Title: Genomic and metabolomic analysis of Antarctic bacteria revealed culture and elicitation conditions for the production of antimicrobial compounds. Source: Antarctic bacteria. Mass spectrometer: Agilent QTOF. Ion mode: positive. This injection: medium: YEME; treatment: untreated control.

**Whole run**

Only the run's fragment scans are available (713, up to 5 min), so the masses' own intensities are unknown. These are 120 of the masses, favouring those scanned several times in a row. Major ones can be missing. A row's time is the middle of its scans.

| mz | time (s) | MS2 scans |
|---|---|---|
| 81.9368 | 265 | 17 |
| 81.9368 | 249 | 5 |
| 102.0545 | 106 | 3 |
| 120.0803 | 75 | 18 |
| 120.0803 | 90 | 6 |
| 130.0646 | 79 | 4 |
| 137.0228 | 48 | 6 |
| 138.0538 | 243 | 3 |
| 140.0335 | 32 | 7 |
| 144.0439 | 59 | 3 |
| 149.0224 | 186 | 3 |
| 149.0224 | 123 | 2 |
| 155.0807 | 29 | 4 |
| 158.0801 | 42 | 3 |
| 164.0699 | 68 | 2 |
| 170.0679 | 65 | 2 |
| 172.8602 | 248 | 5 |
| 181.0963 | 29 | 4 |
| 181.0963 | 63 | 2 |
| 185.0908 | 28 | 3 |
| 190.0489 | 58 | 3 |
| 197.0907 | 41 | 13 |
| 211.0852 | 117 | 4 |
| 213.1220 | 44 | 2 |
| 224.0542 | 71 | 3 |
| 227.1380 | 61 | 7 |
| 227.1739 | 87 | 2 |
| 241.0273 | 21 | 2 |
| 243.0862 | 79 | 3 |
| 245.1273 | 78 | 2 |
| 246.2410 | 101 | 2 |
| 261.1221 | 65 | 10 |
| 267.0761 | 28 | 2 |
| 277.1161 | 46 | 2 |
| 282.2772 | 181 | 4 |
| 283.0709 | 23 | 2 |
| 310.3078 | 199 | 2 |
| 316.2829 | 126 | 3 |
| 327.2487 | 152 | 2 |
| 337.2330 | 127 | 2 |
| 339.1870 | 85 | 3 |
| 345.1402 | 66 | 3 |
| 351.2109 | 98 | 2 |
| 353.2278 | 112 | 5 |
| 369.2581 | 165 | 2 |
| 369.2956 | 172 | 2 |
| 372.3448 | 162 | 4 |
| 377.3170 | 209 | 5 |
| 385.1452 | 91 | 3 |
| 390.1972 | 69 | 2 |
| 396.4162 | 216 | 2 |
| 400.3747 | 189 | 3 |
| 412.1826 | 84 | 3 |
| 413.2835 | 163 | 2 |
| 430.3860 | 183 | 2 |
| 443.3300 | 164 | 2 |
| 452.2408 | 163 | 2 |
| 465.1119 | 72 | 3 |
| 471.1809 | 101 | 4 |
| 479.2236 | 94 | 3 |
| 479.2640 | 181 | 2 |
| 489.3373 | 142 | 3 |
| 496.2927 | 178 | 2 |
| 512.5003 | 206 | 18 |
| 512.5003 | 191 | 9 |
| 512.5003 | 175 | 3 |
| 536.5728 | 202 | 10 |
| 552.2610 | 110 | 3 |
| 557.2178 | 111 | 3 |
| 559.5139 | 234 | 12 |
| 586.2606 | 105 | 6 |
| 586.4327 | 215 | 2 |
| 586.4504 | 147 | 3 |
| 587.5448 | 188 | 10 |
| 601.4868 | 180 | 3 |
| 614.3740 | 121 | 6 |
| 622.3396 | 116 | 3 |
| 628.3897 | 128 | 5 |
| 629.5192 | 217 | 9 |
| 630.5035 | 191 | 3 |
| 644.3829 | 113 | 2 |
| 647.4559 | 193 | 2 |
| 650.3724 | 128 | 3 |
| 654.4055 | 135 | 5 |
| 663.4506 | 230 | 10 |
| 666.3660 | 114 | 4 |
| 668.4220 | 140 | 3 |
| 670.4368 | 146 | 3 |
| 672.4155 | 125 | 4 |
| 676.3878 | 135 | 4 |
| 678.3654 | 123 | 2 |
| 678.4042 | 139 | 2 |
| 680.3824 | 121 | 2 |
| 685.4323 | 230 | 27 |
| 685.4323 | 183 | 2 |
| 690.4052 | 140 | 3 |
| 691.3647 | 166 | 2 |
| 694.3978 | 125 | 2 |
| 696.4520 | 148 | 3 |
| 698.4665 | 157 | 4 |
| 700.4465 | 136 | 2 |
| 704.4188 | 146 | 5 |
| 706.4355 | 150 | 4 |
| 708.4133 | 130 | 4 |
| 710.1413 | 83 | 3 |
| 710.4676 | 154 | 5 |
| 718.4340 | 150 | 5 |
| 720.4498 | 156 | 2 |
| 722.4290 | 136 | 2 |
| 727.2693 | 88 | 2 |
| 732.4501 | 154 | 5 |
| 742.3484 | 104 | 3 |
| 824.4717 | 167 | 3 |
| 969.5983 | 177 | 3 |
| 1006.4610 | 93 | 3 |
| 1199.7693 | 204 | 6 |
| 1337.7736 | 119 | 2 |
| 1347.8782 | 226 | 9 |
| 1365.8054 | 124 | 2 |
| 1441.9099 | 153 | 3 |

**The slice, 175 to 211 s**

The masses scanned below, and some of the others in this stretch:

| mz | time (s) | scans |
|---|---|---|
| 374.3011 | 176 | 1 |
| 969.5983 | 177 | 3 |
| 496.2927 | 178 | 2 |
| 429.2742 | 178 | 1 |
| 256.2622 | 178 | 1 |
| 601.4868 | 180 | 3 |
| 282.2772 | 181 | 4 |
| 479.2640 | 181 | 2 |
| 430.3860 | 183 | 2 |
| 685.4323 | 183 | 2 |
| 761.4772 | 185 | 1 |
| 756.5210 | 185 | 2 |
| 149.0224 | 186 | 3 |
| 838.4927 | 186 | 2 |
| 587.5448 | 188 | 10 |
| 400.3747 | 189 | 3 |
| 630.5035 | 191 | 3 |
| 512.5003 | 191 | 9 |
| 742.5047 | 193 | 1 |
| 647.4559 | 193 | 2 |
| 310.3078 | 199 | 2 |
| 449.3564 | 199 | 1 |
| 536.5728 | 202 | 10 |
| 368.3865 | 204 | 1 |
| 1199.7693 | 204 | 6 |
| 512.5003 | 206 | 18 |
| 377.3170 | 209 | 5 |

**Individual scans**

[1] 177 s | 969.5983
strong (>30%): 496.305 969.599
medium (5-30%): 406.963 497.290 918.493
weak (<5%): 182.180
Tentative composition C56H88N2NaO6P2+. This ion alone may not settle the call.

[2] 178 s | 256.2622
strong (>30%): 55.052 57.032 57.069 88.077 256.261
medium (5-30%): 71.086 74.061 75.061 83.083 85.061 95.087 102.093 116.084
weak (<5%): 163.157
Likely formula C16H33NO ([M+H]+, ion C16H34NO+). Estimated probability 0.92.
Candidates for C16H33NO [M+H]+, with the chance of each: Palmitamide, CCCCCCCCCCCCCCCC(N)=O, p=43%; none of these, p=57%
Fragment ions: 55.052: C4H7+; 57.032: C3H5O+ loss of C13H29N; 57.069: C4H9+ loss of C12H25NO; 71.086: C5H11+ loss of C11H23NO; 74.061: C3H8NO+ loss of C13H26; 88.077: C4H10NO+ loss of C12H24; 256.261: precursor

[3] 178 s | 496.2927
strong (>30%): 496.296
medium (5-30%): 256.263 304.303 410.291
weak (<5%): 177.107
Tentative composition C28H44NNaO3P+. This ion alone may not settle the call.

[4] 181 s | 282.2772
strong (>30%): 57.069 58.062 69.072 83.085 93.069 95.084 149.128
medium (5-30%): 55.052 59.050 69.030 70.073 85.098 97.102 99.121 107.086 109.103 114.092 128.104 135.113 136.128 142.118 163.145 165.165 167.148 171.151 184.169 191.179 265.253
Likely formula C18H35NO ([M+H]+, ion C18H36NO+). Estimated probability 0.77.
Fragment ions: 57.069: C4H9+; 59.050: C3H7O+; 83.085: C6H11+ loss of C12H25NO; 93.069: C7H9+; 95.084: C7H11+ loss of C11H25NO; 97.102: C7H13+ loss of C11H23NO; 107.086: C8H11+; 114.092: C6H12NO+ loss of C12H24; 184.169: C11H22NO+ loss of C7H14; 265.253: C18H33O+ loss of NH3

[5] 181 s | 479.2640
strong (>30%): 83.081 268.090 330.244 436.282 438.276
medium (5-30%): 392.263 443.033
Tentative composition C28H41NaO3P+. This ion alone may not settle the call.

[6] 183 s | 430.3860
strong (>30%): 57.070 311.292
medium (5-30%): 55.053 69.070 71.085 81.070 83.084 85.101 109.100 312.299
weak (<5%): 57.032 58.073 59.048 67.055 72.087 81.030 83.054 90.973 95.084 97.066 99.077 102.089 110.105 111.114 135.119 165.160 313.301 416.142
The ion is C25H52NO4+. Estimated probability 0.93.
Candidates for C25H52NO4 [M]+, with the chance of each: bis(2-hydroxyethyl)-methyl-(2-octadecanoyloxyethyl)azanium, CCCCCCCCCCCCCCCCCC(=O)OCC[N+](C)(CCO)CCO, p=36%; none of these, p=64%
Fragment ions: 55.053: C4H7+; 57.070: C4H9+; 69.070: C5H9+; 71.085: C5H11+; 81.070: C6H9+; 83.084: C6H11+; 85.101: C6H13+; 95.084: C7H11+; 109.100: C8H13+; 311.292: C20H39O2+ loss of C5H13NO2

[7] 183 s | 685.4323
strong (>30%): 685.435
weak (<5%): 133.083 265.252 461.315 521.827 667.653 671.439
The ion is C42H63NaO4P+. This ion alone may not settle the call.

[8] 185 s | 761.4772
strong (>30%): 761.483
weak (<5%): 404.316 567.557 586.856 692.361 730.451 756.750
The ion is C41H70NaO11+. This ion alone may not settle the call.

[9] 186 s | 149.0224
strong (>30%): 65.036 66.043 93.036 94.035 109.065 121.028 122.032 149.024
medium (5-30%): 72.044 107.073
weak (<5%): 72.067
The ion is C8H5O3+. Some main peaks are unassigned, so the spectrum may be mixed.

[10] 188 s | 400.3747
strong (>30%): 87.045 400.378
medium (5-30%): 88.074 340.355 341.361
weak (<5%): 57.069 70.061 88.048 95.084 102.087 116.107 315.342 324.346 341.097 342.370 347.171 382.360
The ion is C24H50NO3+. Estimated probability 0.97.
Candidates for C24H49NO3 [M+H]+, with the chance of each: 2-[2-hydroxyethyl(octadecyl)amino]ethyl acetate, CCCCCCCCCCCCCCCCCCN(CCO)CCOC(C)=O, p=45%; none of these, p=55%
Fragment ions: 57.069: C4H9+; 87.045: C4H7O2+; 88.074: C4H10NO+; 95.084: C7H11+; 340.355: C22H46NO+ loss of C2H4O2; 342.370: C22H48NO+ loss of C2H2O2; 400.378: precursor

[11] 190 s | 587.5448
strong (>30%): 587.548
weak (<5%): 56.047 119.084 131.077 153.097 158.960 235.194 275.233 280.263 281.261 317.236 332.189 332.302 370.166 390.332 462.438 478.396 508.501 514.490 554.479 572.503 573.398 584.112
The ion is C36H72N2NaO2+. This ion alone may not settle the call.

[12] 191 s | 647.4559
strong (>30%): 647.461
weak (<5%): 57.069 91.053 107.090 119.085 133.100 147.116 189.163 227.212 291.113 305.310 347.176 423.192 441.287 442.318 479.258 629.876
Tentatively Irgafos 168, CC(C)(C)c1ccc(OP(Oc2ccc(C(C)(C)C)cc2C(C)(C)C)Oc2ccc(C(C)(C)C)cc2C(C)(C)C)c(C(C)(C)C)c1 (C42H63O3P, [M+H]+). Estimated probability 0.56. Likely class: Benzene and substituted derivatives.
Candidates for C42H63O3P [M+H]+, with the chance of each: Irgafos 168, CC(C)(C)c1ccc(OP(Oc2ccc(C(C)(C)C)cc2C(C)(C)C)Oc2ccc(C(C)(C)C)cc2C(C)(C)C)c(C(C)(C)C)c1, p=56%; none of these, p=44%
Fragment ions: 57.069: C4H9+; 91.053: C7H7+; 119.085: C9H11+; 133.100: C10H13+; 147.116: C11H15+; 189.163: C14H21+; 291.113: C16H20O3P+; 647.461: precursor

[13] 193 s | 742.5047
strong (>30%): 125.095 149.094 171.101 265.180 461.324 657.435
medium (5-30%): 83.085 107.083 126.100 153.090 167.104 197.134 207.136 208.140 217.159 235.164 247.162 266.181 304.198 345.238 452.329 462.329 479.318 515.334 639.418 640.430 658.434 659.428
Tentatively Nigericin, COC1CC(CC2CCC(C)C(C(C)C(=O)O)O2)OC2(OC(C)(C3CCC(C)(C4OC(C5OC(O)(CO)C(C)CC5C)CC4C)O3)CC2C)C1C (C40H68O11, [M+NH4]+). Estimated probability 0.57.
Candidates for C40H68O11 [M+NH4]+, with the chance of each: Nigericin, COC1CC(CC2CCC(C)C(C(C)C(=O)O)O2)OC2(OC(C)(C3CCC(C)(C4OC(C5OC(O)(CO)C(C)CC5C)CC4C)O3)CC2C)C1C, p=57%; Abierixin, COC1CC(CC(O)CCC(C)C=C(C)C(=O)O)OC2(OC(C)(C3CCC(C)(C4OC(C5OC(O)(CO)C(C)CC5C)CC4C)O3)CC2C)C1C, p=3%; none of these, p=40%
Fragment ions: 83.085: C6H11+; 125.095: C8H13O+; 149.094: C10H13O+; 153.090: C9H13O2+; 171.101: C9H15O3+; 207.136: C13H19O2+; 217.159: C15H21O+; 265.180: C16H25O3+; 345.238: C22H33O3+; 461.324: C28H45O5+; 479.318: C24H47O9+; 639.418: C39H59O7+; 657.435: C39H61O8+; 658.434: C38H60NO8+; 659.428: C35H63O11+ loss of C5H9N

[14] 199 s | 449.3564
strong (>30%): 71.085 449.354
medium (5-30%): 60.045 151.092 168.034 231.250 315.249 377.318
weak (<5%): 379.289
By mass alone: 71.085 C5H11+, 60.045 C2H6NO+. No confident formula. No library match.

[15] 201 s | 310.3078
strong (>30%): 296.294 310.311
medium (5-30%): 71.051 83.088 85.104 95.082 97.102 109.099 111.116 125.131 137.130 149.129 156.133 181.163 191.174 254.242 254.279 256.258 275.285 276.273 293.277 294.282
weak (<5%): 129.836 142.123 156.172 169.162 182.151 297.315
Tentative composition C20H40NO+. This scan alone may not settle the call.

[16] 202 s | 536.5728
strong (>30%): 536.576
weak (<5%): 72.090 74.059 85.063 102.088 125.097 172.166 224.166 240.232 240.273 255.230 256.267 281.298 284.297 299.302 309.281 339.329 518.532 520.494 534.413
The ion is C36H74NO+. This scan alone may not settle the call.

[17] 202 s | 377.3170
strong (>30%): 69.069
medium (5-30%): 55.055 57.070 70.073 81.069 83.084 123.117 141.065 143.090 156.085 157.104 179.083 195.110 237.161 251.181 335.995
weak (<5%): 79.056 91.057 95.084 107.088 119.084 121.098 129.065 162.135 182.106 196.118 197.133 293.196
The ion is C28H41+. Estimated probability 0.96. Likely class: Steroids and steroid derivatives.
Fragment ions: 55.055: C4H7+; 57.070: C4H9+; 69.069: C5H9+; 81.069: C6H9+; 83.084: C6H11+; 123.117: C9H15+; 237.161: C18H21+ loss of C10H20; 251.181: C19H23+ loss of C9H18

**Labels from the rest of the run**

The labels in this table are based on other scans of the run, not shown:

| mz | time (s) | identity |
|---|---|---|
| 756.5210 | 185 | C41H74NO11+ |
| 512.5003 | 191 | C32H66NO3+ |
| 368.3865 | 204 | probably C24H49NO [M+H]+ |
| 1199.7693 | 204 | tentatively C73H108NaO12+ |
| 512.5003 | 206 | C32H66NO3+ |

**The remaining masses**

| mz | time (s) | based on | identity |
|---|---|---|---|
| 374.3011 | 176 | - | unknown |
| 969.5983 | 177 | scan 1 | tentatively C56H88N2NaO6P2+ |
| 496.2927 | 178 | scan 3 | tentatively C28H44NNaO3P+ |
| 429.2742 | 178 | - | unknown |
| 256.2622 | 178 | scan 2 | probably C16H33NO [M+H]+ |
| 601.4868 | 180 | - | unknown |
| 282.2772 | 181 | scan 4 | probably C18H35NO [M+H]+ |
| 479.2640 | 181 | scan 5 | tentatively C28H41NaO3P+ |
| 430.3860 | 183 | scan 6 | C25H52NO4+ |
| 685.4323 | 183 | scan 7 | probably C42H63NaO4P+ |
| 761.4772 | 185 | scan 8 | probably C41H70NaO11+ |
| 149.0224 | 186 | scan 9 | probably C8H5O3+ (the spectrum may be mixed) |
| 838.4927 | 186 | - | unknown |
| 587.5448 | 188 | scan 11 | probably C36H72N2NaO2+ |
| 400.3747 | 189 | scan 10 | C24H50NO3+ |
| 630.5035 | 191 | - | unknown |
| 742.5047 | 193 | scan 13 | tentatively Nigericin, C40H68O11 [M+NH4]+ |
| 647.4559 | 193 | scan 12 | tentatively Irgafos 168, C42H63O3P [M+H]+, usually a lab contaminant |
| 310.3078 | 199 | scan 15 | tentatively C20H40NO+ |
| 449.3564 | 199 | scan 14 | unknown |
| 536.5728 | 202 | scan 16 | probably C36H74NO+ |
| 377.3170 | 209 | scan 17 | C28H41+ |